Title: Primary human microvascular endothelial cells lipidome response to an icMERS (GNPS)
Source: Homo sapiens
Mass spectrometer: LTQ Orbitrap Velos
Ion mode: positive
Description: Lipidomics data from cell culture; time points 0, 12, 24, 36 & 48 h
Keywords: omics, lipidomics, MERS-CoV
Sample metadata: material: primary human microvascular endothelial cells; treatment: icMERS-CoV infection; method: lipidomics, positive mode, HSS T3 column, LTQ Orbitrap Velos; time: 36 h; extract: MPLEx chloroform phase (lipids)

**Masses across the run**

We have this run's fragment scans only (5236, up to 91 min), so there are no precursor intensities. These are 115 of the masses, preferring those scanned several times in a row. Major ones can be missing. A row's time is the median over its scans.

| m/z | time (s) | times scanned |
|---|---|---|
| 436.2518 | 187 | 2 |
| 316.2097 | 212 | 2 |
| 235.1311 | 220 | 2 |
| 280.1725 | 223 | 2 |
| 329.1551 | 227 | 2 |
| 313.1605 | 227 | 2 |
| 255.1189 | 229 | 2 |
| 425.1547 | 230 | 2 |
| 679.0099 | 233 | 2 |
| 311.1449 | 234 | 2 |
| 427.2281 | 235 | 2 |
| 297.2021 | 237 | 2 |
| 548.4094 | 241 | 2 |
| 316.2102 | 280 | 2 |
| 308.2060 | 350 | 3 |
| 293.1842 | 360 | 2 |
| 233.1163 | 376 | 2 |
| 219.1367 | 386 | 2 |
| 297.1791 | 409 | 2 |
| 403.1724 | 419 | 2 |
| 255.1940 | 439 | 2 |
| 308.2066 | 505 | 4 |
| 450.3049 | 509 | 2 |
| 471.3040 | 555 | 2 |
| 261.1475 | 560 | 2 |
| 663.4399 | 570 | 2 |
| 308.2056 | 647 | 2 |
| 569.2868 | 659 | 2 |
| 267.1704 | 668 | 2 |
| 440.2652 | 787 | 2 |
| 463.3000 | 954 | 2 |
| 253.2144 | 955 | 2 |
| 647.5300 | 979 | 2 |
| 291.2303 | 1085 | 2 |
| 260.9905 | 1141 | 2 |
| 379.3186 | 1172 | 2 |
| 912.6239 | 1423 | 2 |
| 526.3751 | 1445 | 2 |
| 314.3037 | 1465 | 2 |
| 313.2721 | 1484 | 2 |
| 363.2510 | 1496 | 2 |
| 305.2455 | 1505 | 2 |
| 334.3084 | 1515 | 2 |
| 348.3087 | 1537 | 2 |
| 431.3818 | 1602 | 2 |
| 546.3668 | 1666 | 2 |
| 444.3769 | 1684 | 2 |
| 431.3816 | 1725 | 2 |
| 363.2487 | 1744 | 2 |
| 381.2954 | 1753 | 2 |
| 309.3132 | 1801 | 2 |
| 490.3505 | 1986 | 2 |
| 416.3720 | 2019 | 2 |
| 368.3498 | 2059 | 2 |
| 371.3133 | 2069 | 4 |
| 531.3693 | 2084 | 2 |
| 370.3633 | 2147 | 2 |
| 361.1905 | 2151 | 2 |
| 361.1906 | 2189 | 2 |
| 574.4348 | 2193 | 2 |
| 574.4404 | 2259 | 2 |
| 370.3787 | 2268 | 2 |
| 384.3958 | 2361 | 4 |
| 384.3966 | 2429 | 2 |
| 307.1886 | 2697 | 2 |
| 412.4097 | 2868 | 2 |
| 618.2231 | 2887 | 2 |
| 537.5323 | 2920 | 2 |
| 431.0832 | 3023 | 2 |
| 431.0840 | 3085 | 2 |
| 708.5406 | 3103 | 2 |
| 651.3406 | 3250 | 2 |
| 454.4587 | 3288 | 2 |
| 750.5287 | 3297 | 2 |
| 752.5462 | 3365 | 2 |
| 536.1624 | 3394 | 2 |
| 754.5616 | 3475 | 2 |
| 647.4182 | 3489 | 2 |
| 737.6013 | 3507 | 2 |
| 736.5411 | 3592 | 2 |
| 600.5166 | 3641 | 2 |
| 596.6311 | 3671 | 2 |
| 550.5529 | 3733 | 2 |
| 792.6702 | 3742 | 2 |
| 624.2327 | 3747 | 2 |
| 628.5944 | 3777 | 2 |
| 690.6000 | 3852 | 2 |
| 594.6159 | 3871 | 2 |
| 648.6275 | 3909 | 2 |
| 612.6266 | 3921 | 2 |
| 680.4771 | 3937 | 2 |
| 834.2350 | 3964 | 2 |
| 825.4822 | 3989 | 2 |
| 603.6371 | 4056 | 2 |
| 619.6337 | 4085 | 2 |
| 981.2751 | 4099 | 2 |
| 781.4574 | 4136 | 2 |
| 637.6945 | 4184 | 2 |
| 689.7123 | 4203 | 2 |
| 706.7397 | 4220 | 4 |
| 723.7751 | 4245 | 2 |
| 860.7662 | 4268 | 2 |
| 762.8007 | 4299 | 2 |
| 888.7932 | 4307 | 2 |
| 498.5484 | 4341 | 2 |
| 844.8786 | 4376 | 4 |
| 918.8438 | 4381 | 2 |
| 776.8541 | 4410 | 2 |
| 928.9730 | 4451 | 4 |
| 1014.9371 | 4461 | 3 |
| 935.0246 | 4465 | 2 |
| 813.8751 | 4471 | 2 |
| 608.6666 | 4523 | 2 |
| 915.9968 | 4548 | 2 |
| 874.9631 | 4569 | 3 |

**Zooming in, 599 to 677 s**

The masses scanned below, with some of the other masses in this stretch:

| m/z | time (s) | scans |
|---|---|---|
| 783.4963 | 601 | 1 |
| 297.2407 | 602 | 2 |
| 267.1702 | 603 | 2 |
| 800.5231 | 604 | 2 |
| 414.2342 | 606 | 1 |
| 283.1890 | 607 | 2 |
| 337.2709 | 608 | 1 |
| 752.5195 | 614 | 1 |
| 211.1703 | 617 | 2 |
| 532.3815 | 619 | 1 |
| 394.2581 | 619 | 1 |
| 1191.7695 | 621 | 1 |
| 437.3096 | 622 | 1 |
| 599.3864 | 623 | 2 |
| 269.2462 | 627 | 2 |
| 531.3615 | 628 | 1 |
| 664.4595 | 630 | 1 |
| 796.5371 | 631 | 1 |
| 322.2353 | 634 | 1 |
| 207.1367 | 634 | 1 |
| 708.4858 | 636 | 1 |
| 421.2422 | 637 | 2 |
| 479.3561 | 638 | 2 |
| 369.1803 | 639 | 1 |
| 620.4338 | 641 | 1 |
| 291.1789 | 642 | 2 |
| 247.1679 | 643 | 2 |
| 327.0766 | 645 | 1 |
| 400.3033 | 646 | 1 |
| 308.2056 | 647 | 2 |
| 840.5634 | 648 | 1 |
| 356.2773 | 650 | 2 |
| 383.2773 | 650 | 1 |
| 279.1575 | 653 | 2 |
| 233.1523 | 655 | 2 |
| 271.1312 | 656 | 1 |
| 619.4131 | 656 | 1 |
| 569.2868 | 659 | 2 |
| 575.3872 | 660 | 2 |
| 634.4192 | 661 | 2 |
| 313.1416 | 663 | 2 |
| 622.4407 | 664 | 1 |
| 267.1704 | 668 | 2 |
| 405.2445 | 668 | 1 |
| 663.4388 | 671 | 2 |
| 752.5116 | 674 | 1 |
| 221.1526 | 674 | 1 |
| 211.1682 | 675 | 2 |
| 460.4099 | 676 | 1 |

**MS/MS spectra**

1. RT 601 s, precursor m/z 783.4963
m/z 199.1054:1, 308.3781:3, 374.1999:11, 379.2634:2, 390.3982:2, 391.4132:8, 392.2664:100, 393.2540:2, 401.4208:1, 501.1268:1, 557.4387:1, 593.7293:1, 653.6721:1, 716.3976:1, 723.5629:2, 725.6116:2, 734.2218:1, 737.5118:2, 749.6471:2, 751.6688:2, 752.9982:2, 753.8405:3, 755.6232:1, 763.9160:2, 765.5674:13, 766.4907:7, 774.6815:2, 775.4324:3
Best ion formula, uncertain: C44H72NaO10+. Estimated probability 0.59.

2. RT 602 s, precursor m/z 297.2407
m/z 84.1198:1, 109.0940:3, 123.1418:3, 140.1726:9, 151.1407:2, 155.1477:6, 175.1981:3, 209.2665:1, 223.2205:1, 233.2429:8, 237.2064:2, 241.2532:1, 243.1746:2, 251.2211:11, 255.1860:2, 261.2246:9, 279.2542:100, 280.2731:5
Best ion formula, uncertain: C18H33O3+. A better scan would help confirm this. Much of the strong signal is not assigned to this ion.

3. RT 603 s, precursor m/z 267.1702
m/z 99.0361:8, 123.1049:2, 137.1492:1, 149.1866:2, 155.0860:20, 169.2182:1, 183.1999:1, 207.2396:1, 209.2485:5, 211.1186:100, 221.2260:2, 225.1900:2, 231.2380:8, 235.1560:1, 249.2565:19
Composition C12H28O4P+; not identified further. A better scan would help confirm this. Much of the strong signal is not assigned to this ion.

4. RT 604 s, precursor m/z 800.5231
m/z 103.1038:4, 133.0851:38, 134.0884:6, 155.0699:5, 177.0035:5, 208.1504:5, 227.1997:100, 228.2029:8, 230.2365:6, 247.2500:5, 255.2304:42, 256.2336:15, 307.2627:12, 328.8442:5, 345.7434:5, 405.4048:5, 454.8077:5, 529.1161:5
Likely formula C21H33N3O4 ([2M+NH4]+, ion C42H70N7O8+). This ion alone may not settle the call. Estimated probability 0.75.

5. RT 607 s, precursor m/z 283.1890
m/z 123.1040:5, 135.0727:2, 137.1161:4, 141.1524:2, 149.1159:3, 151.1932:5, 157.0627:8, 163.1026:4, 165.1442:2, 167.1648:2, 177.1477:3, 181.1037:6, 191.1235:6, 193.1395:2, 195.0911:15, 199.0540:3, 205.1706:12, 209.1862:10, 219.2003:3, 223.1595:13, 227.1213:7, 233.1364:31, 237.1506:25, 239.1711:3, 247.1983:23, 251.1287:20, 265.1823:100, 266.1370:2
Best ion formula, uncertain: C16H27O4+. A better scan would help confirm this.

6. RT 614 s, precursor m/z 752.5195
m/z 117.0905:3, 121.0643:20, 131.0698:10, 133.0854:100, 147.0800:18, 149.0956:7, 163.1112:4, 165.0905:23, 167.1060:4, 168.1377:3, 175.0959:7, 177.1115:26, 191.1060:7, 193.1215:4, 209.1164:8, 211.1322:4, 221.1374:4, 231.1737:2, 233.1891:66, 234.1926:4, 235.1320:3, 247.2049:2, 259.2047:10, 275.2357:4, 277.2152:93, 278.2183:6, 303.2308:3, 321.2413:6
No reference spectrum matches. Candidate ion formulas, none certain: C42H75NO8P+ 0.60; C49H70NO5+ 0.22. If right, neutral C42H74NO8P, [M+H]+. By mass alone: 149.0956 C10H13O+, 131.0698 C6H11O3+.

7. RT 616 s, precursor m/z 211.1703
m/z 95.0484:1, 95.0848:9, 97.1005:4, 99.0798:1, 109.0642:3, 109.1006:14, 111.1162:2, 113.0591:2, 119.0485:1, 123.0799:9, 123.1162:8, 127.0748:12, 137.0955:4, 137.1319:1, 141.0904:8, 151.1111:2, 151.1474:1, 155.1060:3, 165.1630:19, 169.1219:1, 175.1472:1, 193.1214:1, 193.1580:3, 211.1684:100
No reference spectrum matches. Formula: undetermined. By mass alone: 165.1630 C12H21+, 123.1162 C9H15+, 109.1006 C8H13+, 97.1005 C7H13+, 95.0848 C7H11+.

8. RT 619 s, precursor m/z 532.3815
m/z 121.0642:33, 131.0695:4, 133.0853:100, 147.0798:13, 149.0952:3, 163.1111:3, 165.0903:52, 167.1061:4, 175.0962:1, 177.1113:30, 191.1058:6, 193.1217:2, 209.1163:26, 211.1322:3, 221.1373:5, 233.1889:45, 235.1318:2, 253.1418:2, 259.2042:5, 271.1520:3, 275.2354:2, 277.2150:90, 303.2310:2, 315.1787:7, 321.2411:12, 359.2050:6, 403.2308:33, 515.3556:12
Likely CC(C)(C)CC(C)(C)c1ccc(OCCOCCOCCOCCOCCOCCOCCO)cc1 (C28H50O8, [M+NH4]+). Estimated probability 0.74. Class: Benzene and substituted derivatives.
Possible structures for C28H50O8 [M+NH4]+ (probability):
74% CC(C)(C)CC(C)(C)c1ccc(OCCOCCOCCOCCOCCOCCOCCO)cc1
26% something else

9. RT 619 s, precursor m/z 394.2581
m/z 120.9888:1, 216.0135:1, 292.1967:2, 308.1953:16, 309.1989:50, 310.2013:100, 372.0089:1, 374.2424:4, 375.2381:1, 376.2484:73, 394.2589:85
Best ion formula, uncertain: C19H40NO5S+. A better scan would help confirm this.

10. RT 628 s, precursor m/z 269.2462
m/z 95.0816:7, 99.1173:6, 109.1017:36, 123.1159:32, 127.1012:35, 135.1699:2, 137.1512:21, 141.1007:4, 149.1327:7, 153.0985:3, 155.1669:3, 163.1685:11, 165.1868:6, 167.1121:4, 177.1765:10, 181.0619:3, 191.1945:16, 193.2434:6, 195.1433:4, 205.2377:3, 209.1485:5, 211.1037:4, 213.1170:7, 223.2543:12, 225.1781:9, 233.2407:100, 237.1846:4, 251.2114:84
Composition C17H33O2+; not identified further. A better scan would help confirm this. Much of the strong signal is not assigned to this ion.

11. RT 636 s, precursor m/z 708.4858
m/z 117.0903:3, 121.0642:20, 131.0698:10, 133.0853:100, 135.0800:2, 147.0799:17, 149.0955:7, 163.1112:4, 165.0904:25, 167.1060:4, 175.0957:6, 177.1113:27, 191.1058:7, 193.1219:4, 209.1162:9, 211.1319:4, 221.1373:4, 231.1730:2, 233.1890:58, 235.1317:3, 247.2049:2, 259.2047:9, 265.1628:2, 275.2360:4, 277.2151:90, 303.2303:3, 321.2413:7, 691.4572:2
Likely formula C36H66O12 ([M+NH4]+, ion C36H70NO12+). Estimated probability 0.90.
Possible structures for C36H66O12 [M+NH4]+ (probability):
44% Octoxynol-11, CC(C)(C)CC(C)(C)c1ccc(OCCOCCOCCOCCOCCOCCOCCOCCOCCOCCOCCO)cc1
20% CCCCCCCCc1ccc(OCCOCCOCCOCCOCCOCCOCCOCCOCCOCCOCCO)cc1
36% something else

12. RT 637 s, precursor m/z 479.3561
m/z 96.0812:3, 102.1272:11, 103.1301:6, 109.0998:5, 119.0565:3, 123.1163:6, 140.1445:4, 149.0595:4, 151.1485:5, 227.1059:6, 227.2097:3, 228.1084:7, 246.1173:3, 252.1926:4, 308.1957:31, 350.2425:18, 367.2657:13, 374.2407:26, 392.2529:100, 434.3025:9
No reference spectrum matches. Formula: undetermined. By mass alone: 123.1163 C9H15+, 102.1272 C6H16N+.

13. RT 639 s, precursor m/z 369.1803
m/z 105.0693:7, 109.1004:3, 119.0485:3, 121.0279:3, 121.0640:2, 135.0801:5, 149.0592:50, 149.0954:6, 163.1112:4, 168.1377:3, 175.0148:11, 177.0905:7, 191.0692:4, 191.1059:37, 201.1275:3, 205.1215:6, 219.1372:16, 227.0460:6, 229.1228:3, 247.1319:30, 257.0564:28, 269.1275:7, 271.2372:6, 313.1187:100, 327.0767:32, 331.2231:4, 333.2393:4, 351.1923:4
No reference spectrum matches. Candidate ion formulas, none certain: C19H30O5P+ 0.49. Mass differences fit C4H8 to 313.1187. By mass alone: 135.0801 C9H11O+, 105.0693 C8H9+.

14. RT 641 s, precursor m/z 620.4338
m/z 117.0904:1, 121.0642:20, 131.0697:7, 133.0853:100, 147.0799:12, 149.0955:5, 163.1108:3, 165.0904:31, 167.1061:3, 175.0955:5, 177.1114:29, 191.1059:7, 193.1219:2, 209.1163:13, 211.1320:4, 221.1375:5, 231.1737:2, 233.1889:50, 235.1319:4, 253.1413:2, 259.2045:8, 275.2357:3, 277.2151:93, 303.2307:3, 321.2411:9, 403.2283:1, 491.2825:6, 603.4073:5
Likely formula C32H58O10 ([M+NH4]+, ion C32H62NO10+). Estimated probability 1.00. Class: Benzene and substituted derivatives.
Possible structures for C32H58O10 [M+NH4]+ (probability):
44% Igepal CA, CC(C)(C)CC(C)(C)c1ccc(OCCOCCOCCOCCOCCOCCOCCOCCOCCO)cc1
14% CCCCCCCCc1ccc(OCCOCCOCCOCCOCCOCCOCCOCCOCCO)cc1
42% something else

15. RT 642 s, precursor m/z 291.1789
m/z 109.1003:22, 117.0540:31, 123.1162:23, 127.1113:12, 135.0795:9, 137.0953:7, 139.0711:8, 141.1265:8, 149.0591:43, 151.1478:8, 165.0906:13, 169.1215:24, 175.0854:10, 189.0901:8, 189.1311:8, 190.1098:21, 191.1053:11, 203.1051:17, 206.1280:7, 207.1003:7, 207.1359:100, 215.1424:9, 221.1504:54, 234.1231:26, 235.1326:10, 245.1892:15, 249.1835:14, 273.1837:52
Best ion formula, uncertain: C14H27O6+. This spectrum alone may not be enough to confirm it. Estimated probability 0.54.

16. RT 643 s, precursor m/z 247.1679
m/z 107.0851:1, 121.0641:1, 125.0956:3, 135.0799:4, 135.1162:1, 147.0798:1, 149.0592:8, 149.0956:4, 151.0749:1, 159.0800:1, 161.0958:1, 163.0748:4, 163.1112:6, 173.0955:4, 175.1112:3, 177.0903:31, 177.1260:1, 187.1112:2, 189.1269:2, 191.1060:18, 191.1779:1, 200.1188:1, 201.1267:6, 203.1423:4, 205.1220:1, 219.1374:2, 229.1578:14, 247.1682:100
Composition C16H23O2+; not identified further. Estimated probability 1.00.
Possible structures for C16H22O2 [M+H]+ (probability):
10% 3-(4-ethoxyphenyl)-2,2-diethylcyclobutan-1-one, CCOc1ccc(C2CC(=O)C2(CC)CC)cc1
90% something else

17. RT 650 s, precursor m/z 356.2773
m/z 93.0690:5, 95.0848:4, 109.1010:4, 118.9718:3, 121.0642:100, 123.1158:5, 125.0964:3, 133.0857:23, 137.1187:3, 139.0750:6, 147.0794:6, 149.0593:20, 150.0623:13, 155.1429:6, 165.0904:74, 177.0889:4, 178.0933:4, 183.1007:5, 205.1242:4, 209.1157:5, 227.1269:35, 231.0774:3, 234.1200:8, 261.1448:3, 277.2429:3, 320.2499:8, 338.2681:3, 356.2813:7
Likely formula C20H34O4 ([M+NH4]+, ion C20H38NO4+). Estimated probability 0.81.
Possible structures for C20H34O4 [M+NH4]+ (probability):
31% CC(C)(C)CC(C)(C)c1ccc(OCCOCCOCCO)cc1
5% 2-[2-(2-octoxyethoxy)ethoxy]ethoxybenzene, CCCCCCCCOCCOCCOCCOc1ccccc1
64% something else

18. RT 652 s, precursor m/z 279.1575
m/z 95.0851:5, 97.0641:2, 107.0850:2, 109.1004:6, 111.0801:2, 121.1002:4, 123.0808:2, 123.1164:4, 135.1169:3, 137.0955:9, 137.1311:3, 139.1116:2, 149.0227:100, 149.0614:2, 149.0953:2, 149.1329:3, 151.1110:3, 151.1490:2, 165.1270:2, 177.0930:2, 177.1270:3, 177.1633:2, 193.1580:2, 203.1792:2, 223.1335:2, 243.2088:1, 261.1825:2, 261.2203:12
Likely formula C16H22O4 ([M+H]+, ion C16H23O4+). Estimated probability 0.96. Class: Benzene and substituted derivatives.

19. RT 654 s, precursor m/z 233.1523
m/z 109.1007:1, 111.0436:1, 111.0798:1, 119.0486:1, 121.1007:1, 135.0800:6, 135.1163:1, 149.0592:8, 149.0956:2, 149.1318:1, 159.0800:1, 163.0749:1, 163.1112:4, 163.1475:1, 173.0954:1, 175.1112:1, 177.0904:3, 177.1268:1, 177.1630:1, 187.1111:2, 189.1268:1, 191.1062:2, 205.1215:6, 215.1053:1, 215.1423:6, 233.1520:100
Composition C15H21O2+; not identified further. Estimated probability 1.00.

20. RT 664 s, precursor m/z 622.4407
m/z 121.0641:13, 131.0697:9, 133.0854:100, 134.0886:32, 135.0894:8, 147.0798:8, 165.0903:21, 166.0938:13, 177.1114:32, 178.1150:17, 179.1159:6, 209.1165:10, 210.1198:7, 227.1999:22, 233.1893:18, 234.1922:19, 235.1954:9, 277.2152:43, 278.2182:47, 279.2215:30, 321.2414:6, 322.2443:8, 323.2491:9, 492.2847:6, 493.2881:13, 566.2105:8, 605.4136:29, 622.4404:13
Best ion formula, uncertain: C32H62NO10+. What was isolated is the M+2 isotope of that ion. Estimated probability 0.71.

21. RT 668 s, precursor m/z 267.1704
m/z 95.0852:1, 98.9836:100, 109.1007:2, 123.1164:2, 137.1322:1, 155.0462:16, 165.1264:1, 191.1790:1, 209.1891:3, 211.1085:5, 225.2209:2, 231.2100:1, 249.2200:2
C12H27O4P, seen as [M+H]+; assigned to Tributyl phosphate, CCCCOP(=O)(OCCCC)OCCCC. Estimated probability 0.91. Class: Organic phosphoric acids and derivatives.
Possible structures for C12H27O4P [M+H]+ (probability):
91% Tributyl phosphate, CCCCOP(=O)(OCCCC)OCCCC
9% something else

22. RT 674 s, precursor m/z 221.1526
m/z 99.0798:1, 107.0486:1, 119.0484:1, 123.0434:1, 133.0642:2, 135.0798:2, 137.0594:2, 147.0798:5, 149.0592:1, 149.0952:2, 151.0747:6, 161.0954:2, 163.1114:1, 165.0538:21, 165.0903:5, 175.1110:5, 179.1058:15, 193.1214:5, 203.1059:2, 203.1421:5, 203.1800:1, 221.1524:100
Likely formula C14H20O2 ([M+H]+, ion C14H21O2+). Estimated probability 0.73.

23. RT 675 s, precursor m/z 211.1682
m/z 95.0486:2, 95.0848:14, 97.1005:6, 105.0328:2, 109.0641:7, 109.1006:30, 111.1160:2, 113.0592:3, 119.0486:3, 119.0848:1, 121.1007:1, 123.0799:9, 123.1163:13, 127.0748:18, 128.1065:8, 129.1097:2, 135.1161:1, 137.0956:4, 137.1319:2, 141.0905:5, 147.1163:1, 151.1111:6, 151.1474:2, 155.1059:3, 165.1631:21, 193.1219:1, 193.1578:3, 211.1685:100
Likely formula C13H22O2 ([M+H]+, ion C13H23O2+). Estimated probability 0.97.
Possible structures for C13H22O2 [M+H]+ (probability):
17% 2-heptyl-3,4-dimethyl-2H-furan-5-one, CCCCCCCC1OC(=O)C(C)=C1C
4% 5-methyl-3-(5-methylheptyl)furan-2(5H)-one, CCC(C)CCCCC1=CC(C)OC1=O
3% 3-nonylideneoxolan-2-one, CCCCCCCCC=C1CCOC1=O
76% something else

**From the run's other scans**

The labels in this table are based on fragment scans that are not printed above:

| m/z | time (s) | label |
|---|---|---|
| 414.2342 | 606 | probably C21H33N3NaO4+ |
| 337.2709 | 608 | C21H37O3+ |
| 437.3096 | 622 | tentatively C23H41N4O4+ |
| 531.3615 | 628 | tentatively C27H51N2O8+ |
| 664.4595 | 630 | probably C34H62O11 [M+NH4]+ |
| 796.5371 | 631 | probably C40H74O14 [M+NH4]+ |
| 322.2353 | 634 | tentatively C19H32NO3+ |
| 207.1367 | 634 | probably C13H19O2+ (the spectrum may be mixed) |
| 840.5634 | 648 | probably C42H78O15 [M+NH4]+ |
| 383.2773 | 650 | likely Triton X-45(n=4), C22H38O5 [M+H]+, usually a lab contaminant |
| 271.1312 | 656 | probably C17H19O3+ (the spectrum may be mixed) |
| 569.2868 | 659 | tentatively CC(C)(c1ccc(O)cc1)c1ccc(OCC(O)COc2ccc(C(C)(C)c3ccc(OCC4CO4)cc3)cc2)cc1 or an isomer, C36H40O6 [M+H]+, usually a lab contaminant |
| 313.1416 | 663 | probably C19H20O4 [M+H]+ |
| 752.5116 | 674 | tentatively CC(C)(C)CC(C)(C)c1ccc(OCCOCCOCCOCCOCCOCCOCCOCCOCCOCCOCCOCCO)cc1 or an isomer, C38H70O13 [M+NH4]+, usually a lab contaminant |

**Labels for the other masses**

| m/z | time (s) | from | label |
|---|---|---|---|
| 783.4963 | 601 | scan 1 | tentatively C44H72NaO10+ |
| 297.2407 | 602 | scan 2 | tentatively C18H33O3+ (the spectrum may be mixed) |
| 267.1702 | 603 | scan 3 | probably C12H28O4P+ (the spectrum may be mixed) |
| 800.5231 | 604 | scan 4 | probably C21H33N3O4 [2M+NH4]+ |
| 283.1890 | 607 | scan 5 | tentatively C16H27O4+ |
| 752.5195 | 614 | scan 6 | unlabelled |
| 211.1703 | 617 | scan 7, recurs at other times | unlabelled (perhaps background, or a peak's tail) |
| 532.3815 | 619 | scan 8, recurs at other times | likely CC(C)(C)CC(C)(C)c1ccc(OCCOCCOCCOCCOCCOCCOCCO)cc1, C28H50O8 [M+NH4]+, usually a lab contaminant (perhaps background, or a peak's tail) |
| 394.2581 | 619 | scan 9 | tentatively C19H40NO5S+ |
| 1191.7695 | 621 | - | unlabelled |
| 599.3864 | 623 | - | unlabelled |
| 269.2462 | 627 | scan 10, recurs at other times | probably C17H33O2+ (the spectrum may be mixed) (perhaps background, or a peak's tail) |
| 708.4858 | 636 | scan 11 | probably C36H66O12 [M+NH4]+ |
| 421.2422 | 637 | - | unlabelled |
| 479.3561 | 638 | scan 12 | unlabelled |
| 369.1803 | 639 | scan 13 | unlabelled |
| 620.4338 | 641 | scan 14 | probably C32H58O10 [M+NH4]+ |
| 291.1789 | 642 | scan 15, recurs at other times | tentatively C14H27O6+ (perhaps background, or a peak's tail) |
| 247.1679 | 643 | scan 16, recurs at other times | C16H23O2+ (perhaps background, or a peak's tail) |
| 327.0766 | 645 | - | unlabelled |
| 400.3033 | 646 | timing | probably [M+NH4]+ of the molecule that gives 383.2773 (likely Triton X-45(n=4)), usually a lab contaminant |
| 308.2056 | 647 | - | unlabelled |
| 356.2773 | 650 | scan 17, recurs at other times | probably C20H34O4 [M+NH4]+ (perhaps background, or a peak's tail) |
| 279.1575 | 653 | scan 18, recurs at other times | probably C16H22O4 [M+H]+ (perhaps background, or a peak's tail) |
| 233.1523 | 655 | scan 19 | C15H21O2+ |
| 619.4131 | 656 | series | probably an ethoxylated polymer, in a series 44.026 Da apart in neutral mass |
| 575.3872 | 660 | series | probably an ethoxylated polymer, in a series 44.026 Da apart in neutral mass |
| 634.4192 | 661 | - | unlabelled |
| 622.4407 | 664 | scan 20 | perhaps an isotope peak of C32H62NO10+ |
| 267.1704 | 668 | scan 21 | Tributyl phosphate, C12H27O4P [M+H]+, usually a lab contaminant |
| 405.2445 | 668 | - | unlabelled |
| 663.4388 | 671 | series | probably an ethoxylated polymer, in a series 44.026 Da apart in neutral mass |
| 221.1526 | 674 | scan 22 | probably C14H20O2 [M+H]+ |
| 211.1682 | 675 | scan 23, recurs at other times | probably C13H22O2 [M+H]+ (perhaps background, or a peak's tail) |
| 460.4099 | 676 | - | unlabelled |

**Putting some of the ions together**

- At 650 s, 2 masses probably come from one molecule, likely Triton X-45(n=4) (C22H38O5), usually a lab contaminant: 383.2773 [M+H]+ and 400.3033 [M+NH4]+.